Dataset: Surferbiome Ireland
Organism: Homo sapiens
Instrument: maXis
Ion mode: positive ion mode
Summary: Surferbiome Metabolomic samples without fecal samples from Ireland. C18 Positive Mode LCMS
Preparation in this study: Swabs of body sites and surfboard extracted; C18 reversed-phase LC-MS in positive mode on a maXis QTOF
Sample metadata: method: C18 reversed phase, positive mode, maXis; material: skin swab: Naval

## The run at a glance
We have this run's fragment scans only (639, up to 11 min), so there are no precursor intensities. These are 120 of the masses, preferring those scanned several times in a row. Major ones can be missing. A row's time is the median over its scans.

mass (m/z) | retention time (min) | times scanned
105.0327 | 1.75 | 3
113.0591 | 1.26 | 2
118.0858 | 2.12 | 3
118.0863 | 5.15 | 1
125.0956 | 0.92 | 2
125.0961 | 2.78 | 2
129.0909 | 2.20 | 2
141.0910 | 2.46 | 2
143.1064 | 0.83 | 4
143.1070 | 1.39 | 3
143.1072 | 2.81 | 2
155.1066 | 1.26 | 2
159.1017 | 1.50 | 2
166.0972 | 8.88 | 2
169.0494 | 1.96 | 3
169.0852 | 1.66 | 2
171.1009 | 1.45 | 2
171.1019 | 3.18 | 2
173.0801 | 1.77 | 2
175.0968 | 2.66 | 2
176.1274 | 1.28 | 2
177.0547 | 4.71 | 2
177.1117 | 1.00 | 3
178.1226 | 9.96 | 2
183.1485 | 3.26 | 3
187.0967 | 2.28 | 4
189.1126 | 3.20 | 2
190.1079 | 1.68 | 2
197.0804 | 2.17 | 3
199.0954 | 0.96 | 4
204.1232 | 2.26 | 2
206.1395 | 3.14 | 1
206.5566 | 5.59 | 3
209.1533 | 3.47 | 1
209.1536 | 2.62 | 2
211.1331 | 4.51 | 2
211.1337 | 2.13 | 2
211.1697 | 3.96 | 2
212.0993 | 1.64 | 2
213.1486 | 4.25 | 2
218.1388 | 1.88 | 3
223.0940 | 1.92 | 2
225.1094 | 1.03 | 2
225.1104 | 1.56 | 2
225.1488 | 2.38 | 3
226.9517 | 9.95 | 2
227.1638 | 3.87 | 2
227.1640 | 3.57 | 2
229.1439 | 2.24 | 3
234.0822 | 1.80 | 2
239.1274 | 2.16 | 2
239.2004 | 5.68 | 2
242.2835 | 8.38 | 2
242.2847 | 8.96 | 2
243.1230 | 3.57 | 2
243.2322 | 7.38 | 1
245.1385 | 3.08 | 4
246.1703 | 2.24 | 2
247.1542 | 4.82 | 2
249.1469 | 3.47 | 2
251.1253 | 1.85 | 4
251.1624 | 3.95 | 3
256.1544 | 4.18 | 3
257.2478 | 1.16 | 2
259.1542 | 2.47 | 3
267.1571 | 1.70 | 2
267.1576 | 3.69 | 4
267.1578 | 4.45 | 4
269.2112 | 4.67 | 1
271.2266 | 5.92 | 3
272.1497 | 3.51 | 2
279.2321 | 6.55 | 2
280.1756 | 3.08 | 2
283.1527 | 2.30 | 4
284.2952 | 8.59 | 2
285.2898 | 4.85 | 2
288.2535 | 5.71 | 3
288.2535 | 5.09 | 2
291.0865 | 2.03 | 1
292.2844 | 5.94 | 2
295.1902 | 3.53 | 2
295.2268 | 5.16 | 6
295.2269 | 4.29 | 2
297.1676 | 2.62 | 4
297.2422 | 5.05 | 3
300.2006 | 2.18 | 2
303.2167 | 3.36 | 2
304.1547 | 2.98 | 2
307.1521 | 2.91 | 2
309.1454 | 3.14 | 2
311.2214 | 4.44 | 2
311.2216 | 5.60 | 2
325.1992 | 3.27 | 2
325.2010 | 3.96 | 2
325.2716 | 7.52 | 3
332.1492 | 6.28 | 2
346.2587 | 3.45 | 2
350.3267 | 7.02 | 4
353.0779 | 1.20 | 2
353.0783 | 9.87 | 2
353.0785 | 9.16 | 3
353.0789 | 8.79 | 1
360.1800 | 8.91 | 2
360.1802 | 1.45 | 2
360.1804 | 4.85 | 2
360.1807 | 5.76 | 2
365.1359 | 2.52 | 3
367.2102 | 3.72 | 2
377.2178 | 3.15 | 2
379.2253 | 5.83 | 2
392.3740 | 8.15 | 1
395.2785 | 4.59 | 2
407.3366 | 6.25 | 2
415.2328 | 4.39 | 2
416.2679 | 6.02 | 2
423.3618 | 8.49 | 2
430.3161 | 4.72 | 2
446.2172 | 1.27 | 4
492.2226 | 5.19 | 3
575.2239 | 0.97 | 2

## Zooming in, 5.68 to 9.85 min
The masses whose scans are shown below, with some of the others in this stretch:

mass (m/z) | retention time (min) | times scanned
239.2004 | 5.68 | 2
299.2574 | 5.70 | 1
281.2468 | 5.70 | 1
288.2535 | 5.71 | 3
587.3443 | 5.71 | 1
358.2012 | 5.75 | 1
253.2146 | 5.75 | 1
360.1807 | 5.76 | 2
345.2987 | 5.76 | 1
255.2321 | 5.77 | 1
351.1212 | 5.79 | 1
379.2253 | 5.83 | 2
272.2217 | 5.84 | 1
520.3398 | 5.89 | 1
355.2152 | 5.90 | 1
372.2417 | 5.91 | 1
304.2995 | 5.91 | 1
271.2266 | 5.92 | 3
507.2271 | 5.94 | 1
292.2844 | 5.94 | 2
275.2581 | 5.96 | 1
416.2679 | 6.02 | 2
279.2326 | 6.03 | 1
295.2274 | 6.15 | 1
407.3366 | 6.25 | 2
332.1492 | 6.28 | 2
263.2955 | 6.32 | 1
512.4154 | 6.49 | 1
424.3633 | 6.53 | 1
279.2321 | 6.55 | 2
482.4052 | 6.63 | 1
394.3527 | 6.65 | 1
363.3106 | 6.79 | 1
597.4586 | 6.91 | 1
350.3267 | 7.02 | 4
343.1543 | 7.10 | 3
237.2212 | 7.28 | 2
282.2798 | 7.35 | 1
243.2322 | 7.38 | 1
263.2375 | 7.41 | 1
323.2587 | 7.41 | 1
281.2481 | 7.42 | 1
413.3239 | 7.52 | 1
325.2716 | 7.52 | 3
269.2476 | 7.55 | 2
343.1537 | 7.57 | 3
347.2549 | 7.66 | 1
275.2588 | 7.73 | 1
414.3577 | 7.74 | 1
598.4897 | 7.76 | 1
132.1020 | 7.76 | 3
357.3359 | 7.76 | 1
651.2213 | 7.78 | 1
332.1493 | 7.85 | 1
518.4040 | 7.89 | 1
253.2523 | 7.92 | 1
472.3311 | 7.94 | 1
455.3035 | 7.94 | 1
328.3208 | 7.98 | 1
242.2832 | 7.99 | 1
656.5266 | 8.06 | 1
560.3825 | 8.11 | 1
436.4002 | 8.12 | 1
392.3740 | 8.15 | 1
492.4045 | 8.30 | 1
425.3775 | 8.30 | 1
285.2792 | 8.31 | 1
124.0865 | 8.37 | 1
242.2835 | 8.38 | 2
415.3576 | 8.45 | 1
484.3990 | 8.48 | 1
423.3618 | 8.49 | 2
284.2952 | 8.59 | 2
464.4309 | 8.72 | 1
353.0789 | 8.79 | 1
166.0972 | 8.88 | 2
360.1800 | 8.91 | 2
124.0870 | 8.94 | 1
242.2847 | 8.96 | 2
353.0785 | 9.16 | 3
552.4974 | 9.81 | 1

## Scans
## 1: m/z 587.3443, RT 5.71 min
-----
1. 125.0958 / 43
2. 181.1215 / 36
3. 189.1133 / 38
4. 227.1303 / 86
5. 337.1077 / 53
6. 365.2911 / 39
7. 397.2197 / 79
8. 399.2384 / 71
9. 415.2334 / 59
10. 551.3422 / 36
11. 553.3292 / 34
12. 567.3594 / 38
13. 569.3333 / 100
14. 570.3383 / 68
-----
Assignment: Neutral losses: H2O to 569.3333. Formula: undetermined. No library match.

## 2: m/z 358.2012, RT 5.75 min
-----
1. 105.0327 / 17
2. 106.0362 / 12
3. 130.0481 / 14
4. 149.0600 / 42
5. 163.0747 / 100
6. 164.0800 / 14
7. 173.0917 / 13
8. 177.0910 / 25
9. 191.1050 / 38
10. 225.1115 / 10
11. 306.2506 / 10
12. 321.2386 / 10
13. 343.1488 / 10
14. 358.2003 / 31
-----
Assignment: Best ion formula, uncertain: C21H28NO4+. Confidence 0.70.
Peak assignments:
358.2003: C21H28NO4+ (precursor)
225.1115: C12H17O4+
177.0910: C11H13O2+
163.0747: C10H11O2+
149.0600: C9H9O2+
105.0327: C7H5O+

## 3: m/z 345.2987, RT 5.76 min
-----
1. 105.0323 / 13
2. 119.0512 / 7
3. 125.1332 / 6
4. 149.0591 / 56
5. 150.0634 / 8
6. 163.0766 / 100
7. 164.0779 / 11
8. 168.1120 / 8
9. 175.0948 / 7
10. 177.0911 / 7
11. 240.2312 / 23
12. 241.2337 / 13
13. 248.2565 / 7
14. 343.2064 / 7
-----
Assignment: By mass alone: 125.1332 C9H17+. Formula: undetermined. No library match.

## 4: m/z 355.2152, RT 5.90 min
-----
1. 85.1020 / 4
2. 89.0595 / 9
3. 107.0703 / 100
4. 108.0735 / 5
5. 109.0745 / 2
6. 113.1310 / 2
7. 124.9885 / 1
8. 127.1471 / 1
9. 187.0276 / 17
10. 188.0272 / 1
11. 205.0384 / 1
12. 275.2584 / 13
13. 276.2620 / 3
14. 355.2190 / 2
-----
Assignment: [M+H]+ of C16H34O6S; probably 2-(2-dodecoxyethoxy)ethyl hydrogen sulfate, CCCCCCCCCCCCOCCOCCOS(=O)(=O)O or a near isomer. Confidence 0.76.
Peak assignments:
355.2190: C16H35O6S+ (precursor)
275.2584: C16H35O3+
187.0276: C4H11O6S+
107.0703: C4H11O3+
89.0595: C4H9O2+
85.1020: C6H13+

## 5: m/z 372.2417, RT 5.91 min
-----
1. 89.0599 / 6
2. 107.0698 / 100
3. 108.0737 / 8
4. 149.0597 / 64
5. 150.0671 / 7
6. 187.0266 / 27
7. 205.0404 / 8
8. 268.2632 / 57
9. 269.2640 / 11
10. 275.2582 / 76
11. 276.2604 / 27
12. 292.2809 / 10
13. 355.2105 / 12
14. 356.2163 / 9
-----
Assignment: Elutes with scan 4, and together they fit one molecule, C16H34O6S, as [M+H]+ there and [M+NH4]+ here. Tentatively 2-(2-dodecoxyethoxy)ethyl hydrogen sulfate, CCCCCCCCCCCCOCCOCCOS(=O)(=O)O or a related isomer (C16H34O6S, [M+NH4]+). Confidence 0.59.
Peak assignments:
275.2582: C16H35O3+
187.0266: C4H11O6S+
149.0597: C9H9O2+
107.0698: C4H11O3+
89.0599: C4H9O2+

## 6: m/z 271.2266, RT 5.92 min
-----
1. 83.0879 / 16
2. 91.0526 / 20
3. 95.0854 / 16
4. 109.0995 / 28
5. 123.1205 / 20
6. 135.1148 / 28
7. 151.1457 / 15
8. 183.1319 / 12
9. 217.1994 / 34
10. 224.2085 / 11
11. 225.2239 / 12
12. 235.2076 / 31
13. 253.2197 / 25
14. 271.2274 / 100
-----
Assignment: Ion formula C16H31O3+; adduct and structure open. A better scan would help confirm this.

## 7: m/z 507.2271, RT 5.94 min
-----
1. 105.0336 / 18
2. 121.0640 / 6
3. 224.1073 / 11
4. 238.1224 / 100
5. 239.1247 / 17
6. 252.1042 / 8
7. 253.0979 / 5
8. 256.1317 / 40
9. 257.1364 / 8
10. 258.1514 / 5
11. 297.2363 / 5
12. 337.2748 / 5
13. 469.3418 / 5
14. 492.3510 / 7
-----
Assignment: Likely Asperphenamate, O=C(NC(COC(=O)C(Cc1ccccc1)NC(=O)c1ccccc1)Cc1ccccc1)c1ccccc1 (C32H30N2O4, [M+H]+). Confidence 0.89.
Candidates for C32H30N2O4 [M+H]+, with the chance of each:
0.89 Asperphenamate, O=C(NC(COC(=O)C(Cc1ccccc1)NC(=O)c1ccccc1)Cc1ccccc1)c1ccccc1
0.11 not listed
Peak assignments:
256.1317: C16H18NO2+
253.0979: C15H13N2O2+
238.1224: C16H16NO+
224.1073: C15H14NO+
121.0640: C8H9O+
105.0336: C7H5O+ benzoyl

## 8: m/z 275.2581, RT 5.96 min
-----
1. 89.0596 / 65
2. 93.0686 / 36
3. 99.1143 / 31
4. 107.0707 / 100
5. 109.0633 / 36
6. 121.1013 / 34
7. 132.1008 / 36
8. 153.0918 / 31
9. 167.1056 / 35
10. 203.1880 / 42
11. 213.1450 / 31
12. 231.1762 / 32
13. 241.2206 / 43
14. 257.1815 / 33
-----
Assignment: Best ion formula, uncertain: C16H35O3+. Much of the strong signal is not assigned to this ion.

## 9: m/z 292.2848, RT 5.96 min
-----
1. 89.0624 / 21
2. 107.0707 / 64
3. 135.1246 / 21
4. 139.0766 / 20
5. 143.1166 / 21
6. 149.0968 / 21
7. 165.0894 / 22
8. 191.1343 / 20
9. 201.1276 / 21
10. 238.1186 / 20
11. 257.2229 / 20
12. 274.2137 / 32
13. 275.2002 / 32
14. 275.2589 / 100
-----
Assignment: Best ion formula, uncertain: C16H38NO3+. Much of the strong signal is not assigned to this ion.

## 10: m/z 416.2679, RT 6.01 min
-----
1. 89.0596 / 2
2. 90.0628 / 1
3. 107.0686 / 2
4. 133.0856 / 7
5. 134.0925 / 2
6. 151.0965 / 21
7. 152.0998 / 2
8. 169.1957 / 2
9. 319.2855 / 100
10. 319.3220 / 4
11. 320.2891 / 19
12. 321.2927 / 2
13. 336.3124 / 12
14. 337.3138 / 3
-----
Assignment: Tentatively 2-[2-(2-dodecoxyethoxy)ethoxy]ethyl hydrogen sulfate, CCCCCCCCCCCCOCCOCCOCCOS(=O)(=O)O or a related isomer (C18H38O7S, [M+NH4]+). Confidence 0.64.
Peak assignments:
319.2855: C18H39O4+
151.0965: C6H15O4+
133.0856: C6H13O3+

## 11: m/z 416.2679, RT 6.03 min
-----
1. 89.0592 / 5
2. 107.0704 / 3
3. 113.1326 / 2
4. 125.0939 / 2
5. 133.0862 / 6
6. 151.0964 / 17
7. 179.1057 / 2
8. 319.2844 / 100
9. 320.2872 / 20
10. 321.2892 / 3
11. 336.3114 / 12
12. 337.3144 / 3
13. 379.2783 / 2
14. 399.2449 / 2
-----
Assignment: Tentatively 2-[2-(2-dodecoxyethoxy)ethoxy]ethyl hydrogen sulfate, CCCCCCCCCCCCOCCOCCOCCOS(=O)(=O)O or a related isomer (C18H38O7S, [M+NH4]+). Confidence 0.62.
Peak assignments:
319.2844: C18H39O4+
151.0964: C6H15O4+
133.0862: C6H13O3+
89.0592: C4H9O2+

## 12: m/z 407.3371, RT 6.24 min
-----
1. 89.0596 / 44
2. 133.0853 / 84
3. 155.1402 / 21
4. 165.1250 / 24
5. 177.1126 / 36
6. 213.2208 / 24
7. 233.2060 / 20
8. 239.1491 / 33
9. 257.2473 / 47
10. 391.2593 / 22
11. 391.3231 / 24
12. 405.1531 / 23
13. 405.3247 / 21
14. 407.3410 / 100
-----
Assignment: By mass alone: 89.0596 C4H9O2+. Formula candidates: C22H47O6+ 0.20. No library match.

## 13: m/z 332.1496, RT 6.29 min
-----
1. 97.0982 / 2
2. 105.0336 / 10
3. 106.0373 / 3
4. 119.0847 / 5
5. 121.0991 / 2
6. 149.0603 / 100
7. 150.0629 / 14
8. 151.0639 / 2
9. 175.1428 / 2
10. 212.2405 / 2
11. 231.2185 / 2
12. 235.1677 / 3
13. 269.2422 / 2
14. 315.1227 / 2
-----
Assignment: Best ion formula, uncertain: C18H22NO5+. Another ion of the same compound would help confirm this. Confidence 0.82.
Peak assignments:
149.0603: C9H9O2+
119.0847: C9H11+
105.0336: C7H5O+

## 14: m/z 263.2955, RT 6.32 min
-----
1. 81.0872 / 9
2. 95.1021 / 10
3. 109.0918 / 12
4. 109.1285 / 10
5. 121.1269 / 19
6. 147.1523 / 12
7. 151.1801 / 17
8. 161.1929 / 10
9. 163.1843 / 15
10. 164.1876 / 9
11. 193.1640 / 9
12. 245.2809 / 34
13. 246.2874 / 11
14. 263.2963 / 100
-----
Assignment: Formula: undetermined. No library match.

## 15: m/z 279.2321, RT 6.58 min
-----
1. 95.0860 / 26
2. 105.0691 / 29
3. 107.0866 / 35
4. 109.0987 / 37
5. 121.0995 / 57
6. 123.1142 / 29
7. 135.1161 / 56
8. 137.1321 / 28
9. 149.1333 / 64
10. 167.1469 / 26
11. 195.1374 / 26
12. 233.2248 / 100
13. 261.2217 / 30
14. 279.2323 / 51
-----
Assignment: Ion formula C18H31O2+; adduct and structure open. Much of the strong signal is not assigned to this ion.

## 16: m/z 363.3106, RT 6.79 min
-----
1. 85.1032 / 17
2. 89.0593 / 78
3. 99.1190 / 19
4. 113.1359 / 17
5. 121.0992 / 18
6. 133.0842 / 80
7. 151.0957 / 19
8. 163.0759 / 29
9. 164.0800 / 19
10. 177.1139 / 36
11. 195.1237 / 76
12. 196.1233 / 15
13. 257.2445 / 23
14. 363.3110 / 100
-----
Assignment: Ion formula C20H43O5+; adduct and structure open.

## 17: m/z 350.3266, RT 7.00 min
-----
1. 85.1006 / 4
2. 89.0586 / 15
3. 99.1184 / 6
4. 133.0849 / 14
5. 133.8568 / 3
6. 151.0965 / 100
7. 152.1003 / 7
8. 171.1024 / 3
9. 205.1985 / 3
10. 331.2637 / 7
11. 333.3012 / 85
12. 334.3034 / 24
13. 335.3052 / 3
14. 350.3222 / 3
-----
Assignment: Best ion formula, uncertain: C19H44NO4+. A better scan would help confirm this. Confidence 0.72.
Candidates for C19H40O4 [M+NH4]+, with the chance of each:
0.34 2-[2-(2-tridecoxyethoxy)ethoxy]ethanol, CCCCCCCCCCCCCOCCOCCOCCO
0.66 not listed
Peak assignments:
333.3012: C19H41O4+
151.0965: C6H15O4+
85.1006: C6H13+

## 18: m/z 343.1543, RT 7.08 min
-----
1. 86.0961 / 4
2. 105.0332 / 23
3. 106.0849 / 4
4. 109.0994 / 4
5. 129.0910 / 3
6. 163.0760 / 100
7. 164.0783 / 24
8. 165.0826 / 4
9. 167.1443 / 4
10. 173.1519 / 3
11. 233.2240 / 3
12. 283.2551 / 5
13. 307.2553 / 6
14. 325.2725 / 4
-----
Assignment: Tentatively Di(propylene glycol) dibenzoate, CC(COCC(C)OC(=O)c1ccccc1)OC(=O)c1ccccc1 or a related isomer (C20H22O5, [M+H]+). A better scan would help confirm this. Confidence 0.69.
Candidates for C20H22O5 [M+H]+, with the chance of each:
0.39 Di(propylene glycol) dibenzoate, CC(COCC(C)OC(=O)c1ccccc1)OC(=O)c1ccccc1
0.06 3-(3-benzoyloxypropoxy)propyl benzoate, O=C(OCCCOCCCOC(=O)c1ccccc1)c1ccccc1
0.05 2-(2-benzoyloxypropoxy)propyl benzoate, CC(COC(=O)c1ccccc1)OCC(C)OC(=O)c1ccccc1
0.50 not listed
Peak assignments:
163.0760: C10H11O2+
105.0332: C7H5O+

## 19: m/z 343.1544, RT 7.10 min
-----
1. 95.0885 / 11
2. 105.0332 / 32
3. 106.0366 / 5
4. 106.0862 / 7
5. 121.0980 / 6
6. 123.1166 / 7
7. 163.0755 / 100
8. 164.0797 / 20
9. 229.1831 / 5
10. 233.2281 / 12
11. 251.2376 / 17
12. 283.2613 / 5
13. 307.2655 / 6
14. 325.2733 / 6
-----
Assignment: Tentatively Di(propylene glycol) dibenzoate, CC(COCC(C)OC(=O)c1ccccc1)OC(=O)c1ccccc1 (C20H22O5, [M+H]+). Confidence 0.54. Class: Benzene and substituted derivatives.
Candidates for C20H22O5 [M+H]+, with the chance of each:
0.54 Di(propylene glycol) dibenzoate, CC(COCC(C)OC(=O)c1ccccc1)OC(=O)c1ccccc1
0.07 2-(2-benzoyloxypropoxy)propyl benzoate, CC(COC(=O)c1ccccc1)OCC(C)OC(=O)c1ccccc1
0.06 3-(3-benzoyloxypropoxy)propyl benzoate, O=C(OCCCOCCCOC(=O)c1ccccc1)c1ccccc1
0.33 not listed
Peak assignments:
163.0755: C10H11O2+
123.1166: C9H15+
105.0332: C7H5O+

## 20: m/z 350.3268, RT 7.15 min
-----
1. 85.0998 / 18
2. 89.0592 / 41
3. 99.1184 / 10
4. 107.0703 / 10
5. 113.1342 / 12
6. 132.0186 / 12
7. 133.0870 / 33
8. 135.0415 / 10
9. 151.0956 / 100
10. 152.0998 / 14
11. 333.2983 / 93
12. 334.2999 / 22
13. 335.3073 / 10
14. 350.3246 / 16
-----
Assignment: Tentatively 2-[2-(2-tridecoxyethoxy)ethoxy]ethanol, CCCCCCCCCCCCCOCCOCCOCCO or a related isomer (C19H40O4, [M+NH4]+). Confidence 0.51. Class: Organooxygen compounds.
Peak assignments:
350.3246: C19H44NO4+ (precursor)
333.2983: C19H41O4+
151.0956: C6H15O4+
107.0703: C4H11O3+

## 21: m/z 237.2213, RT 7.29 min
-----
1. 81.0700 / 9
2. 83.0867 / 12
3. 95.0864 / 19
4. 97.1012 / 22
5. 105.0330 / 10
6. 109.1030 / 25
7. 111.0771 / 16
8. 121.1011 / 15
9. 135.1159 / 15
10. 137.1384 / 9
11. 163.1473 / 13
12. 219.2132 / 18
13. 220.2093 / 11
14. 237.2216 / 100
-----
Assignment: Ion formula C16H29O+; adduct and structure open.

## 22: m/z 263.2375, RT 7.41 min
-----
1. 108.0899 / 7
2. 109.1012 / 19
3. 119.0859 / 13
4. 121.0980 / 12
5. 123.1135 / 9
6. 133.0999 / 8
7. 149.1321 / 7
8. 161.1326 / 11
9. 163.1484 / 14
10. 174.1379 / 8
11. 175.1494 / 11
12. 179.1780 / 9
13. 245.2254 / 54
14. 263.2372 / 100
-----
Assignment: Ion formula C18H31O+; adduct and structure open. Confidence 1.00.
Peak assignments:
263.2372: C18H31O+ (precursor)
245.2254: C18H29+
163.1484: C12H19+
161.1326: C12H17+
149.1321: C11H17+
119.0859: C9H11+
109.1012: C8H13+

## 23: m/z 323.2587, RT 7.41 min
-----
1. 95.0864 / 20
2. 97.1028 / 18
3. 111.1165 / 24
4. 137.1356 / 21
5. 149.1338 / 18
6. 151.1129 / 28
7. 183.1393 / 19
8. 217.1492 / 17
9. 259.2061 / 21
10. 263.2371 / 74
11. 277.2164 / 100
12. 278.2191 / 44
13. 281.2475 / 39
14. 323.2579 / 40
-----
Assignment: Ion formula C20H35O3+; adduct and structure open. Confidence 0.99.
Peak assignments:
323.2579: C20H35O3+ (precursor)
281.2475: C18H33O2+
277.2164: C18H29O2+
263.2371: C18H31O+
259.2061: C18H27O+
111.1165: C8H15+
95.0864: C7H11+

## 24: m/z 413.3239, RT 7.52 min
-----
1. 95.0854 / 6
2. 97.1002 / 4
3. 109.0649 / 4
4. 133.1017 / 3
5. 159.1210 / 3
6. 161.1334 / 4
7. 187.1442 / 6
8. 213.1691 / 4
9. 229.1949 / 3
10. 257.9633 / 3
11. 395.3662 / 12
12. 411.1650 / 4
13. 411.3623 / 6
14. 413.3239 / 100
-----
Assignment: By mass alone: 161.1334 C12H17+, 133.1017 C10H13+, 97.1002 C7H13+, 95.0854 C7H11+. Formula: undetermined. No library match.

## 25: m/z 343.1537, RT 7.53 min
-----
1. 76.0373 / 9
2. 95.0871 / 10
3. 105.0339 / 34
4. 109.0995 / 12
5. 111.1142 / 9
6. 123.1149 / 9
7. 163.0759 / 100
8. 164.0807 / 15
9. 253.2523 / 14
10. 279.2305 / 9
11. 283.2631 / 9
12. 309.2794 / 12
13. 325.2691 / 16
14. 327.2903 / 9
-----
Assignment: [M+H]+ of C20H22O5; probably Di(propylene glycol) dibenzoate, CC(COCC(C)OC(=O)c1ccccc1)OC(=O)c1ccccc1 or a near isomer. Confidence 0.74.
Candidates for C20H22O5 [M+H]+, with the chance of each:
0.43 Di(propylene glycol) dibenzoate, CC(COCC(C)OC(=O)c1ccccc1)OC(=O)c1ccccc1
0.05 2-(2-benzoyloxypropoxy)propyl benzoate, CC(COC(=O)c1ccccc1)OCC(C)OC(=O)c1ccccc1
0.05 3-(3-benzoyloxypropoxy)propyl benzoate, O=C(OCCCOCCCOC(=O)c1ccccc1)c1ccccc1
0.47 not listed
Peak assignments:
163.0759: C10H11O2+
105.0339: C7H5O+

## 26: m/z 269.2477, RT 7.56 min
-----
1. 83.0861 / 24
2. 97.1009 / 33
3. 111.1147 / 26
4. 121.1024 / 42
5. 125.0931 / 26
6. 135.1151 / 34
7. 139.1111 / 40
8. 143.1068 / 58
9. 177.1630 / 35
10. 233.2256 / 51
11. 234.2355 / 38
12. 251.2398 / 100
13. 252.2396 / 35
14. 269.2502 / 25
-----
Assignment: Ion formula C17H33O2+; adduct and structure open.

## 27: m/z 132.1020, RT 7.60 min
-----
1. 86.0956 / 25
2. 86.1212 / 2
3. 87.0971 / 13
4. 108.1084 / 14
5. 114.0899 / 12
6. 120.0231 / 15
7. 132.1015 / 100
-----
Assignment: Ion formula C6H14NO2+; adduct and structure open. A better scan would help confirm this.

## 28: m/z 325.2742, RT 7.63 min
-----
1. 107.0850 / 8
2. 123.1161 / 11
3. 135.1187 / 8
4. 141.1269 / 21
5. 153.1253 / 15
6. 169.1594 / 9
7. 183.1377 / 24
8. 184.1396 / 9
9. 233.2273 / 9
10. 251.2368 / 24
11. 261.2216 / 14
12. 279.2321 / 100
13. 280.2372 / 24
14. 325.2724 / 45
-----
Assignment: Tentatively the lipid FA 18:2;O ethyl ester (C20H36O3, [M+H]+). Confidence 0.55.
Peak assignments:
325.2724: C20H37O3+ (precursor)
279.2321: C18H31O2+
261.2216: C18H29O+
251.2368: C17H31O+
233.2273: C17H29+
183.1377: C11H19O2+
169.1594: C11H21O+
141.1269: C9H17O+
123.1161: C9H15+
107.0850: C8H11+

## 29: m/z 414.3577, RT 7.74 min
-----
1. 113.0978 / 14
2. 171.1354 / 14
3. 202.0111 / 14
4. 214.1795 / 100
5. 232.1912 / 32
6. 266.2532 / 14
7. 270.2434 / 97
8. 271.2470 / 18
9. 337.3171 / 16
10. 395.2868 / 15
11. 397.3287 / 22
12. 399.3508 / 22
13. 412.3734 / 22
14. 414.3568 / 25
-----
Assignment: Best ion formula, uncertain: C24H48NO4+.

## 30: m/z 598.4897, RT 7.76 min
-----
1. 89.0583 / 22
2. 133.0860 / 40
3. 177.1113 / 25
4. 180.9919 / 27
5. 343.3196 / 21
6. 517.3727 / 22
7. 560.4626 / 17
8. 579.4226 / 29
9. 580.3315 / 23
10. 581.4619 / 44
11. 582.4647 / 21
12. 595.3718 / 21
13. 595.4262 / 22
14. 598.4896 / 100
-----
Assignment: Best ion formula, uncertain: C31H68NO9+.

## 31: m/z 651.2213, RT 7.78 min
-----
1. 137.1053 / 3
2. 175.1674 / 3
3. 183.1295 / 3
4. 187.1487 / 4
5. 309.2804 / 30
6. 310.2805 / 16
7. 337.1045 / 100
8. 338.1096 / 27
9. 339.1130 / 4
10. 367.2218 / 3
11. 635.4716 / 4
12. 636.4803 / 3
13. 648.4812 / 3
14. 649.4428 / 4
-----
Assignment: Ion formula C36H36NaO10+; adduct and structure open. Confidence 0.98.
Peak assignments:
337.1045: C18H18NaO5+

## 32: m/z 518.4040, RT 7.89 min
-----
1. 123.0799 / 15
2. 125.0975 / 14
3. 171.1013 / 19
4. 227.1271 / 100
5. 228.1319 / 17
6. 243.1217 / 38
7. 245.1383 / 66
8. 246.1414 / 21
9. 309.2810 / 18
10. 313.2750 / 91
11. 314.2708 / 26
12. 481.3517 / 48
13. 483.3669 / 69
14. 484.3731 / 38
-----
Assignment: Ion formula C28H56NO7+; adduct and structure open. Confidence 1.00.
Peak assignments:
483.3669: C28H51O6+
314.2708: C18H36NO3+
313.2750: C19H37O3+
245.1383: C12H21O5+
243.1217: C12H19O5+
227.1271: C12H19O4+
171.1013: C9H15O3+
123.0799: C8H11O+

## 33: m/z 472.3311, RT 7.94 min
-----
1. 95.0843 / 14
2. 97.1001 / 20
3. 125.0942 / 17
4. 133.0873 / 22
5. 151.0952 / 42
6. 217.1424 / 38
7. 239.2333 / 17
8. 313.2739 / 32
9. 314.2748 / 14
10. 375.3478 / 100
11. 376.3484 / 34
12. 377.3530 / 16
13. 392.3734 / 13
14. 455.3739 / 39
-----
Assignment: Neutral losses: SO3 to 392.3734. Formula: undetermined. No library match.

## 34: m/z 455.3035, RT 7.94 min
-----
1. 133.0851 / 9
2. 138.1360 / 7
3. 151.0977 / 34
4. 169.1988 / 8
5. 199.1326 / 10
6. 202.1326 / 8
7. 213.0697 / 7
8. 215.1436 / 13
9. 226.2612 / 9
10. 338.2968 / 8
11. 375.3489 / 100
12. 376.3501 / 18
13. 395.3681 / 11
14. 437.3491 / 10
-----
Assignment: Formula: undetermined. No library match.

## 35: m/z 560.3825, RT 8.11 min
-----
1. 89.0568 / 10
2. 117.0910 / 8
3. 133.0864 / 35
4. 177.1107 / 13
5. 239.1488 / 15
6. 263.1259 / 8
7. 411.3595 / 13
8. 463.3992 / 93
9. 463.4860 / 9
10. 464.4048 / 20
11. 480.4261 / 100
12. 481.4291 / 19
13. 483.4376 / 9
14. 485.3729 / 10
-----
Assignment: Best ion formula, uncertain: C29H54NO9+. This spectrum alone may not be enough to confirm it. Much of the strong signal is not assigned to this ion.

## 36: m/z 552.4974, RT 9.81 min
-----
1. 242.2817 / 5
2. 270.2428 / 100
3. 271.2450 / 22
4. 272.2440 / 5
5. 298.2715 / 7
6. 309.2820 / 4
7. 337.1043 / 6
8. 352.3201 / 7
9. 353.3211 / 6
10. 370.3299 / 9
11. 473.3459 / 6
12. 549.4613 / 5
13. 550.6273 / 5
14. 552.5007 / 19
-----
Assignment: Formula candidates: C34H66NO4+ 0.28. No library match.

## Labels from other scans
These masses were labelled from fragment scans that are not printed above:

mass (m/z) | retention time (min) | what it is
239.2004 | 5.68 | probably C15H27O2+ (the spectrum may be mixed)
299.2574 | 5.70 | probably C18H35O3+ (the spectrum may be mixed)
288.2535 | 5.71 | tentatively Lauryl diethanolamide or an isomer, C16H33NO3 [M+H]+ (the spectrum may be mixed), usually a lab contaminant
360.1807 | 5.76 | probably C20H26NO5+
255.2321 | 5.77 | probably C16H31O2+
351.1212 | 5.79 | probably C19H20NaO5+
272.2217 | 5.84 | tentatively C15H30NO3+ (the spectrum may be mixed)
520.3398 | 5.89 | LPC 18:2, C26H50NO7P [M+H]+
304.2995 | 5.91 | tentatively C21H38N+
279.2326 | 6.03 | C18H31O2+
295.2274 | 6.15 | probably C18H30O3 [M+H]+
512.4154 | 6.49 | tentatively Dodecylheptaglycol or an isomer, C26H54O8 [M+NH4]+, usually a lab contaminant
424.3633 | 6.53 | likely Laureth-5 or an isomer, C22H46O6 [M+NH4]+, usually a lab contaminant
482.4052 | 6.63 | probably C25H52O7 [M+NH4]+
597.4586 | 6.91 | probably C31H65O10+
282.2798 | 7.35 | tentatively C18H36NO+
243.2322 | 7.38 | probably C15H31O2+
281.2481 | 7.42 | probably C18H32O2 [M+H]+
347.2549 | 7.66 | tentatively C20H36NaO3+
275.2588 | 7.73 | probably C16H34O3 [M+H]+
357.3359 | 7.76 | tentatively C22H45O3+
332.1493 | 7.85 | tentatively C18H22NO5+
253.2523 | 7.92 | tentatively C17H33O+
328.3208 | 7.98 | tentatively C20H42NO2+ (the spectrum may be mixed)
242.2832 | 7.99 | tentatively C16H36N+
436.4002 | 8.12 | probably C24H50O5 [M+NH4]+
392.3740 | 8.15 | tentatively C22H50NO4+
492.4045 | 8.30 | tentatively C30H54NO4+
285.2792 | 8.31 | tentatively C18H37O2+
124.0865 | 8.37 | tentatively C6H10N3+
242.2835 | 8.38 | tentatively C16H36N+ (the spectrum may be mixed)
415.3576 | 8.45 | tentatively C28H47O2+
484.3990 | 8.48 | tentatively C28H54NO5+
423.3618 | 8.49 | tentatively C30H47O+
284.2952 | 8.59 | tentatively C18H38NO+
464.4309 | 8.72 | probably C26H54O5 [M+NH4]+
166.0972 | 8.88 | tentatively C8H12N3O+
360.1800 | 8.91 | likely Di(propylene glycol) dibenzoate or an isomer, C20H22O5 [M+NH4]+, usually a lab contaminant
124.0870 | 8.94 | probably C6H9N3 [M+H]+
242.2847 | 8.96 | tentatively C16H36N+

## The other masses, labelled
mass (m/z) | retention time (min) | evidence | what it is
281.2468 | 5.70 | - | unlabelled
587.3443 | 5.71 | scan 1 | unlabelled
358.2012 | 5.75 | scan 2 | tentatively C21H28NO4+
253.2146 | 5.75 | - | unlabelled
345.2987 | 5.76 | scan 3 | unlabelled
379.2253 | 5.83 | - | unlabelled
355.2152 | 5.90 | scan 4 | likely 2-(2-dodecoxyethoxy)ethyl hydrogen sulfate or an isomer, C16H34O6S [M+H]+, usually a lab contaminant
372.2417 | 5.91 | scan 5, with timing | probably [M+NH4]+ of the molecule that gives 355.2152 (likely 2-(2-dodecoxyethoxy)ethyl hydrogen sulfate or an isomer), usually a lab contaminant
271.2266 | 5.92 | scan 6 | probably C16H31O3+
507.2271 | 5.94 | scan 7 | likely Asperphenamate, C32H30N2O4 [M+H]+
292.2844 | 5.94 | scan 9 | tentatively C16H38NO3+ (the spectrum may be mixed)
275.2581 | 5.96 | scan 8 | tentatively C16H35O3+ (the spectrum may be mixed)
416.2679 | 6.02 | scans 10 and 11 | tentatively 2-[2-(2-dodecoxyethoxy)ethoxy]ethyl hydrogen sulfate or an isomer, C18H38O7S [M+NH4]+, usually a lab contaminant
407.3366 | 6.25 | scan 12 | unlabelled
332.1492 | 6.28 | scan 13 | tentatively C18H22NO5+
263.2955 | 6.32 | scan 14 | unlabelled
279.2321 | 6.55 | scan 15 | probably C18H31O2+ (the spectrum may be mixed)
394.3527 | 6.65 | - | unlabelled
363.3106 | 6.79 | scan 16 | probably C20H43O5+
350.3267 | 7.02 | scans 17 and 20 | tentatively 2-[2-(2-tridecoxyethoxy)ethoxy]ethanol or an isomer, C19H40O4 [M+NH4]+, usually a lab contaminant
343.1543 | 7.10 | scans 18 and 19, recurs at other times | tentatively Di(propylene glycol) dibenzoate or an isomer, C20H22O5 [M+H]+, usually a lab contaminant (perhaps background, or a peak's tail)
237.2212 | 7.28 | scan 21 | probably C16H29O+
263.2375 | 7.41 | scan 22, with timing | probably [M+H-H2O]+ of the molecule that gives 281.2481 (C18H32O2)
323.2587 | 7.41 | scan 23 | C20H35O3+
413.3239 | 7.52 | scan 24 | unlabelled
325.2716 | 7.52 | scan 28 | tentatively FA 18:2;O ethyl ester, C20H36O3 [M+H]+
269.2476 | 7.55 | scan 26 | probably C17H33O2+
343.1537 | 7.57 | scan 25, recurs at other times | likely Di(propylene glycol) dibenzoate or an isomer, C20H22O5 [M+H]+, usually a lab contaminant (perhaps background, or a peak's tail)
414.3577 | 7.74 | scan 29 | tentatively C24H48NO4+
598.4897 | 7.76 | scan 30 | tentatively C31H68NO9+
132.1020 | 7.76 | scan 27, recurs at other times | probably C6H14NO2+ (perhaps background, or a peak's tail)
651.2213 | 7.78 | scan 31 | C36H36NaO10+
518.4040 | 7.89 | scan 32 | C28H56NO7+
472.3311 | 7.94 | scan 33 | unlabelled
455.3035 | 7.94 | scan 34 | unlabelled
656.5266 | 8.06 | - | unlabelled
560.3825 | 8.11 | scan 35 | tentatively C29H54NO9+ (the spectrum may be mixed)
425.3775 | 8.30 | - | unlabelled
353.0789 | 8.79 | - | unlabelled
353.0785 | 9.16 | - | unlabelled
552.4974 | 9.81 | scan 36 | unlabelled

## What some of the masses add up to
- At 5.90 min, 2 masses probably come from one molecule, likely 2-(2-dodecoxyethoxy)ethyl hydrogen sulfate or an isomer (C16H34O6S), usually a lab contaminant: 355.2152 [M+H]+ and 372.2417 [M+NH4]+.
- At 7.42 min, 2 masses probably come from one molecule, C18H32O2: 281.2481 [M+H]+ and 263.2375 [M+H-H2O]+.